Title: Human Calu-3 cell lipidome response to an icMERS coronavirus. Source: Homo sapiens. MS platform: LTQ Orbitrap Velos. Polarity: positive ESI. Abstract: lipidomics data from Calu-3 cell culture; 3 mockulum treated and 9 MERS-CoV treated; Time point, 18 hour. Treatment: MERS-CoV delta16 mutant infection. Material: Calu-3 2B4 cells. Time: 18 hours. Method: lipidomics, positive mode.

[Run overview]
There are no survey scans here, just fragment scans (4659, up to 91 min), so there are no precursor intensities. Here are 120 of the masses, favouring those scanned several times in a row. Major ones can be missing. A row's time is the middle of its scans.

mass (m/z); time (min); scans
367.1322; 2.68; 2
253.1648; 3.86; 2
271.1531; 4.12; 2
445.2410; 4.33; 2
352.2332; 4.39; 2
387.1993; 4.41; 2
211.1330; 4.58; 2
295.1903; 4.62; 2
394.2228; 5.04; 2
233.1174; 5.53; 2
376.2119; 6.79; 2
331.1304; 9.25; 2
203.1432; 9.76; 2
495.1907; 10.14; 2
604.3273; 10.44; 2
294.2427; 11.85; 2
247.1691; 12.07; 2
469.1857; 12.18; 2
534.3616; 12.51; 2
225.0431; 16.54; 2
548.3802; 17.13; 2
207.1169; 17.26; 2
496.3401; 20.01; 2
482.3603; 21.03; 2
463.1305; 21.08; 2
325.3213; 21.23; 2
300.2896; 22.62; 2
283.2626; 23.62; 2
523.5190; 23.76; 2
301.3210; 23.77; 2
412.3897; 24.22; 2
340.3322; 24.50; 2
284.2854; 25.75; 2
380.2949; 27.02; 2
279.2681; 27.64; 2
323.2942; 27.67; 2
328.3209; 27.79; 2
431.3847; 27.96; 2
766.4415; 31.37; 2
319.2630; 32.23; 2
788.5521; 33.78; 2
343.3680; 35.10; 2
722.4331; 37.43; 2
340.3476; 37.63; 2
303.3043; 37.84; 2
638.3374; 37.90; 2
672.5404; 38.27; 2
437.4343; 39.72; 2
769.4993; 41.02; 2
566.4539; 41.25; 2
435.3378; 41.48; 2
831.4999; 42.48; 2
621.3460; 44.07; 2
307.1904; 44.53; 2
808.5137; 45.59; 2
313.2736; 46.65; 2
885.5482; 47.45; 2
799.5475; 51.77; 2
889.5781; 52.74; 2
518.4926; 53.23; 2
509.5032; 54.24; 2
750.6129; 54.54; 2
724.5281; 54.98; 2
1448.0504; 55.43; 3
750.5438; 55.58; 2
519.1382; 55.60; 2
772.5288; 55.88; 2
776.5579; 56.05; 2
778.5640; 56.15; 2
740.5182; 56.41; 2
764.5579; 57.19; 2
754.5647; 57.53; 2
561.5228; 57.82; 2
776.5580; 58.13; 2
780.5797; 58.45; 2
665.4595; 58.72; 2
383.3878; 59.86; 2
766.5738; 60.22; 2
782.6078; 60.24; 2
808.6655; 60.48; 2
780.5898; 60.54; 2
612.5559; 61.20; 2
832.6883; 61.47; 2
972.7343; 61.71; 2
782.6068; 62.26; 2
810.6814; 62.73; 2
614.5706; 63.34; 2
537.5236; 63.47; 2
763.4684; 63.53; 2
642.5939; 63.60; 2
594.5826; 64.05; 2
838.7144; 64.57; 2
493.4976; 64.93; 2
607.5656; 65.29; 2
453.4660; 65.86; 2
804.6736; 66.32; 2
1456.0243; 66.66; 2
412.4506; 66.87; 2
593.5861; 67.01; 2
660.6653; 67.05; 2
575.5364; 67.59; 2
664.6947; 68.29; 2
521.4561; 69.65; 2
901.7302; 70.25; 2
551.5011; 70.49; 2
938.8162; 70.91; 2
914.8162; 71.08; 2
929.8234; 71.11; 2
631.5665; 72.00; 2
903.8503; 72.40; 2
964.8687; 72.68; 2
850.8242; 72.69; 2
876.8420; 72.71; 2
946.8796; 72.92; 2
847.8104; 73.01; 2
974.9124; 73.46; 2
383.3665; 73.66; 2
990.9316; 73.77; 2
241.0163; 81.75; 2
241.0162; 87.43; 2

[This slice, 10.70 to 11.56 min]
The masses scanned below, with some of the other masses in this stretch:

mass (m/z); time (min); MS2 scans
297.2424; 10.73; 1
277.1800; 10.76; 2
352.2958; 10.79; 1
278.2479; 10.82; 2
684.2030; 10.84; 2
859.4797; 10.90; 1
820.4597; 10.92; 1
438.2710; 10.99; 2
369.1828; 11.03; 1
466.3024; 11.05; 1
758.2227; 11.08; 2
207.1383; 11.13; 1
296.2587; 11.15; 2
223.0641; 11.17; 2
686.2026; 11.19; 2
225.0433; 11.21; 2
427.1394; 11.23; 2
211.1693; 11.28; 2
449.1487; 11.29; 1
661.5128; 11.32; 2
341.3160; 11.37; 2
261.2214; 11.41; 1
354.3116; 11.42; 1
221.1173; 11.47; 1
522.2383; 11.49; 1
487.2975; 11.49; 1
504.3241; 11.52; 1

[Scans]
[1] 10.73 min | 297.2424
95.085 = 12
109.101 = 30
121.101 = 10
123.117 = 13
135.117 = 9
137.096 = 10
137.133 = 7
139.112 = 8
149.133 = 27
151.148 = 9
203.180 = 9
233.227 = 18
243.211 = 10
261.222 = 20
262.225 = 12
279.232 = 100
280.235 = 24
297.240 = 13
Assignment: Ion formula C18H33O3+; adduct and structure open. Confidence 1.00.
Peak formulas, by exact mass: 95.085 C7H11+; 109.101 C8H13+; 121.101 C9H13+; 123.117 C9H15+; 135.117 C10H15+; 137.096 C9H13O+; 137.133 C10H17+; 139.112 C9H15O+; 149.133 C11H17+; 151.148 C11H19+; 203.180 C15H23+; 233.227 C17H29+ (loss of CH2O2 + H2O); 243.211 C18H27+ (loss of 3 H2O); 261.222 C18H29O+ (loss of 2 H2O); 279.232 C18H31O2+ (loss of H2O); 297.240 precursor

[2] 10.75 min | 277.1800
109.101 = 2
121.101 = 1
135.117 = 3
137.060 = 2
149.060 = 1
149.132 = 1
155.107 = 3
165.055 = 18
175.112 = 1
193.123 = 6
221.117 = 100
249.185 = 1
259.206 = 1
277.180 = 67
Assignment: Ion formula C17H25O3+; adduct and structure open. Confidence 1.00.
Peak formulas, by exact mass: 165.055 C9H9O3+; 193.123 C12H17O2+ (loss of C5H8O); 221.117 C13H17O3+ (loss of C4H8); 277.180 precursor

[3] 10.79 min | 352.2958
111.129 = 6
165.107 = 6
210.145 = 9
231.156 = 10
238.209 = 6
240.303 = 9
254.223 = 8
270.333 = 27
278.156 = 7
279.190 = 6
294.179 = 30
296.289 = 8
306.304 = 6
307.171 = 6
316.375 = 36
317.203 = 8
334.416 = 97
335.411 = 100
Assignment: Best ion formula, uncertain: C20H38N3O2+. A better scan would help confirm this. Much of the strong signal is not assigned to this ion.

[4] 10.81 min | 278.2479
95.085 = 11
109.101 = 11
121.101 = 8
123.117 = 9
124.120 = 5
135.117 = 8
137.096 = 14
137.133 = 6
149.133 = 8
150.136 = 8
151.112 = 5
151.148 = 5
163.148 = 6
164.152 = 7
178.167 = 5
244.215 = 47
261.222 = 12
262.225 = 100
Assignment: Best ion formula, uncertain: C18H32NO+. Much of the strong signal is not assigned to this ion.

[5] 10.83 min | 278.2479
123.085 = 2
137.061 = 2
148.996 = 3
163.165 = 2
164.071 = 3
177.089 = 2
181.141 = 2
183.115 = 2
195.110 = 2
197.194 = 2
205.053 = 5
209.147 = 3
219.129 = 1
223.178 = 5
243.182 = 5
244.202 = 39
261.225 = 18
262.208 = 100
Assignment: Ion formula C18H32NO+; adduct and structure open. A better scan would help confirm this. Much of the strong signal is not assigned to this ion.

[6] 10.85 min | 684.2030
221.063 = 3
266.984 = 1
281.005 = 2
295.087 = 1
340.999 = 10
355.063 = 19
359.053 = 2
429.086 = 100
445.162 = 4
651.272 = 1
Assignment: Reads as siloxane background ion. A better scan would help confirm this. Confidence 0.93.

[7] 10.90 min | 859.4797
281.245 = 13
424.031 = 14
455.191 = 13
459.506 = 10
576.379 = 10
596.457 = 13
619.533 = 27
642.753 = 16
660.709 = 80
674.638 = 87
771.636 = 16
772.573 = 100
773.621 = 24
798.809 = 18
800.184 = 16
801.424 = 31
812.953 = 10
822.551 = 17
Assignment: Best ion formula, uncertain: C42H71N2O16+. Another ion of the same compound would help confirm this. Much of the strong signal is not assigned to this ion.

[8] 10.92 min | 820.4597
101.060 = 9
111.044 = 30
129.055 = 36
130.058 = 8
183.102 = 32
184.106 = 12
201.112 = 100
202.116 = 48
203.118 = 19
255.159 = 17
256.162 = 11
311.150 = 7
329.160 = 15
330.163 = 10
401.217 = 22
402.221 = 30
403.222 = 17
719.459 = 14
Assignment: Best ion formula, uncertain: C40H68NO16+. The selected precursor is its M+2 isotope peak. Confidence 0.64.

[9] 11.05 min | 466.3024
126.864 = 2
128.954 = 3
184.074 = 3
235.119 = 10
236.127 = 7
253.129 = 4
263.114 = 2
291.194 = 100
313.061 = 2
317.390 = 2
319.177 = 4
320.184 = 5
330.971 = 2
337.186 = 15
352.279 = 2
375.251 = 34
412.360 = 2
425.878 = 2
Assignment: Formula: undetermined. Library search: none.

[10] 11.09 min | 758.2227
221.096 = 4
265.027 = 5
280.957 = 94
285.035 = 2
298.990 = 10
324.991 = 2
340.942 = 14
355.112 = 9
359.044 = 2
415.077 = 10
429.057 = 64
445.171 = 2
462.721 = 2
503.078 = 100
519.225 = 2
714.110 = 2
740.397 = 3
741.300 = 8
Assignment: Reads as siloxane background ion. A better scan would help confirm this. Confidence 0.93.

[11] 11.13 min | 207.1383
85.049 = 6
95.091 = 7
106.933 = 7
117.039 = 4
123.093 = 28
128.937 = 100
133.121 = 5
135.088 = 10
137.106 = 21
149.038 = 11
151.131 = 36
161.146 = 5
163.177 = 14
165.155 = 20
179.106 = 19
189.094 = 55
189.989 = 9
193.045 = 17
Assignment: Ion formula C13H19O2+; adduct and structure open. A better scan would help confirm this. Much of the strong signal is not assigned to this ion.

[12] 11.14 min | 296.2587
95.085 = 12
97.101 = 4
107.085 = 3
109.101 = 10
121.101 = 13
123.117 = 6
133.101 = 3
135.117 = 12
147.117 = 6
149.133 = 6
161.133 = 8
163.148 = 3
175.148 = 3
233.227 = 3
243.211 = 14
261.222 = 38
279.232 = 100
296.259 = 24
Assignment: Ion formula C18H34NO2+; adduct and structure open. Confidence 1.00.
Peak formulas, by exact mass: 95.085 C7H11+; 109.101 C8H13+; 121.101 C9H13+; 123.117 C9H15+; 135.117 C10H15+; 147.117 C11H15+; 149.133 C11H17+; 161.133 C12H17+; 243.211 C18H27+ (loss of 2 H2O + NH3); 261.222 C18H29O+ (loss of H2O + NH3); 279.232 C18H31O2+ (loss of NH3); 296.259 precursor

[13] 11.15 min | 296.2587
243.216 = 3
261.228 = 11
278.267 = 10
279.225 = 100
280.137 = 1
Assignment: Ion formula C18H34NO2+; adduct and structure open. A better scan would help confirm this. Much of the strong signal is not assigned to this ion.

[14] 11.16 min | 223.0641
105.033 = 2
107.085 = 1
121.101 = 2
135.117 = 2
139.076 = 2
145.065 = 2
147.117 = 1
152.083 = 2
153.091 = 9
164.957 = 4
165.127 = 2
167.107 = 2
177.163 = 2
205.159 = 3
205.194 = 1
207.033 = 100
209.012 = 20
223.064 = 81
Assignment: Reads as siloxane background ion. Confidence 0.95.

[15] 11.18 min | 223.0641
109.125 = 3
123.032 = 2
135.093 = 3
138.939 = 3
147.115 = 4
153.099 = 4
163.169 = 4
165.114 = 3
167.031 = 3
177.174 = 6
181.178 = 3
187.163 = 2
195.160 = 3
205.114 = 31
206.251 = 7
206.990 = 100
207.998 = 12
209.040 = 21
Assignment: Reads as siloxane background ion. A better scan would help confirm this. Confidence 0.92.

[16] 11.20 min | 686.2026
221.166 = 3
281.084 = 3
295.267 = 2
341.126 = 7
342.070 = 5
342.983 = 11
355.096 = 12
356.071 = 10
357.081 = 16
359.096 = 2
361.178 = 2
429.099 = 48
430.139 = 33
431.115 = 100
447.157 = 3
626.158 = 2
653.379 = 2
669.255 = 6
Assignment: Reads as siloxane background ion. A better scan would help confirm this. Confidence 0.93.

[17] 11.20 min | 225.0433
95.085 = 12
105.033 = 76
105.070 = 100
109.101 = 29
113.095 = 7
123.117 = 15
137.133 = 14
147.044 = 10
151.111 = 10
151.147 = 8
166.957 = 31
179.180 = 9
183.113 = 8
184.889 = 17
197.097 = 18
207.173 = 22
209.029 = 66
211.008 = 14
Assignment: Fragments with one fitting formula: 105.070 C8H9+. Formula: undetermined. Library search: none.

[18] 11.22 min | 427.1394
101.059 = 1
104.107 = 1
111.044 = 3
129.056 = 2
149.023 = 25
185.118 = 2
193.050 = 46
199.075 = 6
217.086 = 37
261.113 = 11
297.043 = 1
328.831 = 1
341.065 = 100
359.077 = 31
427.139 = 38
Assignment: Likely formula C23H22O8 ([M+H]+, ion C23H23O8+). Confidence 0.80.
Peak formulas, by exact mass: 149.023 C8H5O3+; 193.050 C10H9O4+; 199.075 C13H11O2+; 217.086 C13H13O3+; 261.113 C15H17O4+; 341.065 C18H13O7+ (loss of C5H10O); 359.077 C18H15O8+ (loss of C5H8); 427.139 precursor

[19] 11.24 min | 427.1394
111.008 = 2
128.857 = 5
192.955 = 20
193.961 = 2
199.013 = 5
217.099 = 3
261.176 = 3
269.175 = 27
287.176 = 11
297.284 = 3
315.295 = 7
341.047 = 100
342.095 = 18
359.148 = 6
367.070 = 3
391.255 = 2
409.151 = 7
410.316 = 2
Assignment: Best ion formula, uncertain: C23H23O8+. A better scan would help confirm this. Much of the strong signal is not assigned to this ion.

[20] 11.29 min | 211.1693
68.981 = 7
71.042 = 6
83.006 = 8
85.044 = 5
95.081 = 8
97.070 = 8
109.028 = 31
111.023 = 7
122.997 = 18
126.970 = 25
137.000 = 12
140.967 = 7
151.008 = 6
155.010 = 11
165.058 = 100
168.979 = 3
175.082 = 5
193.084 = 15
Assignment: Ion formula C13H23O2+; adduct and structure open. A better scan would help confirm this. Much of the strong signal is not assigned to this ion.

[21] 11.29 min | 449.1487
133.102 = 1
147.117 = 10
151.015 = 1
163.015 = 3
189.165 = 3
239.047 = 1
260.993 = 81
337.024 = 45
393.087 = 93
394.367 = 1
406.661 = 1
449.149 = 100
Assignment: Mass differences fit C4H8 to 393.087. Fragments with one fitting formula: 147.117 C11H15+. Formula: undetermined. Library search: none.

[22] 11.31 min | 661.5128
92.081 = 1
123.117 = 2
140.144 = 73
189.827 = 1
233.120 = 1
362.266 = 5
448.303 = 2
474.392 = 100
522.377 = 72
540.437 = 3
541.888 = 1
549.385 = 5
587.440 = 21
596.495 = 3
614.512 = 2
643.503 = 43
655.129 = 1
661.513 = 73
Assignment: Mass differences fit H2O to 643.503. Fragments with one fitting formula: 140.144 C9H18N+. Candidate ion formulas, none certain: C37H70N2NaO6+ 0.11. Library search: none.

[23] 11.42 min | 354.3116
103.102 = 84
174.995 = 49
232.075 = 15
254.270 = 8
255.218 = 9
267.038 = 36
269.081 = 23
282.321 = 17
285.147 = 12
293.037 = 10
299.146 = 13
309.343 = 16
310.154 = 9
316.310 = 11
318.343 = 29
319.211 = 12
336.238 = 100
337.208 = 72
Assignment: Reads as siloxane background ion. A better scan would help confirm this. Confidence 0.93.

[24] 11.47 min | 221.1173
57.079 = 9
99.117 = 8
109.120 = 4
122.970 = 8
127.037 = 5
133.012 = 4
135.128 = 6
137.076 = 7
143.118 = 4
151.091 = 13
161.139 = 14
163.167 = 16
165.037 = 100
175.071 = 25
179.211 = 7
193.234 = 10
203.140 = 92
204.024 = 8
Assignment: Best ion formula, uncertain: C13H17O3+. Much of the strong signal is not assigned to this ion.

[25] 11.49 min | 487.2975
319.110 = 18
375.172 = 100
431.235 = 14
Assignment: [M+H]+ of C29H43O4P; best candidate, uncertain: CC(C)(C)c1cc2c(c(C(C)(C)C)c1)OP(=O)(O)Oc1c(cc(C(C)(C)C)cc1C(C)(C)C)C2. Confidence 0.53. Class: Organic phosphoric acids and derivatives.
Ranked candidates for C29H43O4P [M+H]+: 0.53 CC(C)(C)c1cc2c(c(C(C)(C)C)c1)OP(=O)(O)Oc1c(cc(C(C)(C)C)cc1C(C)(C)C)C2; 0.04 CC(C)(C)c1ccc2c(C(C)(C)C)c1Cc1c(C(C)(C)C)ccc(c1C(C)(C)C)OP(=O)(O)O2; 0.04 COP1(=O)Oc2c(cc(C(C)(C)C)cc2C(C)(C)C)-c2cc(C(C)(C)C)cc(C(C)(C)C)c2O1; 0.04 CC(C)(C)c1cc2c(c(C(C)(C)C)c1)Cc1c(cc(C(C)(C)C)cc1C(C)(C)C)OP(=O)(O)O2; 0.35 none of these
Peak formulas, by exact mass: 319.110 C17H20O4P+; 375.172 C21H28O4P+; 431.235 C25H36O4P+ (loss of C4H8)

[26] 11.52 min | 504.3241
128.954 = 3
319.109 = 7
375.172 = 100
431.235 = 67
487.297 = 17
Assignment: Best ion formula, uncertain: C29H47NO4P+. Confidence 0.59.
Ranked candidates for C29H43O4P [M+NH4]+: 0.47 CC(C)(C)c1cc2c(c(C(C)(C)C)c1)OP(=O)(O)Oc1c(cc(C(C)(C)C)cc1C(C)(C)C)C2; 0.53 none of these
Peak formulas, by exact mass: 319.109 C17H20O4P+; 375.172 C21H28O4P+; 431.235 C25H36O4P+ (loss of C4H11N); 487.297 C29H44O4P+ (loss of NH3)

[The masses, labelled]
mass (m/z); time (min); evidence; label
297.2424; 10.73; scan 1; C18H33O3+
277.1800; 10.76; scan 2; C17H25O3+
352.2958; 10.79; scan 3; tentatively C20H38N3O2+ (the spectrum may be mixed)
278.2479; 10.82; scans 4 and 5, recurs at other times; tentatively C18H32NO+ (the spectrum may be mixed) (perhaps background, or a peak's tail)
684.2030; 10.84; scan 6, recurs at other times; probably a siloxane background ion (perhaps background, or a peak's tail)
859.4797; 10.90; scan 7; tentatively C42H71N2O16+ (the spectrum may be mixed)
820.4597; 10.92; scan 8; perhaps an isotope peak of C40H68NO16+
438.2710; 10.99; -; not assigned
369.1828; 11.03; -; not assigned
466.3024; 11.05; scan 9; not assigned
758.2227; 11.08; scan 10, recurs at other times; probably a siloxane background ion (perhaps background, or a peak's tail)
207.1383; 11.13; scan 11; probably C13H19O2+ (the spectrum may be mixed)
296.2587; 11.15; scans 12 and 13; C18H34NO2+
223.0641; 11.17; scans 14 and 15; probably a siloxane background ion
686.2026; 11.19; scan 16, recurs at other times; probably a siloxane background ion (perhaps background, or a peak's tail)
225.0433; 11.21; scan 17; not assigned
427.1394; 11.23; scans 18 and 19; probably C23H22O8 [M+H]+
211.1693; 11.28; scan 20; probably C13H23O2+ (the spectrum may be mixed)
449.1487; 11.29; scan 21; not assigned
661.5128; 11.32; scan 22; not assigned
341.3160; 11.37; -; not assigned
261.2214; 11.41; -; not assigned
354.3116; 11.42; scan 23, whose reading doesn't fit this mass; not assigned
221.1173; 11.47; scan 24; tentatively C13H17O3+ (the spectrum may be mixed)
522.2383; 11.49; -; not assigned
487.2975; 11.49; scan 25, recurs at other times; tentatively CC(C)(C)c1cc2c(c(C(C)(C)C)c1)OP(=O)(O)Oc1c(cc(C(C)(C)C)cc1C(C)(C)C)C2, C29H43O4P [M+H]+, usually a lab contaminant (perhaps background, or a peak's tail)
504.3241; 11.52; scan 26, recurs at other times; tentatively C29H47NO4P+ (perhaps background, or a peak's tail)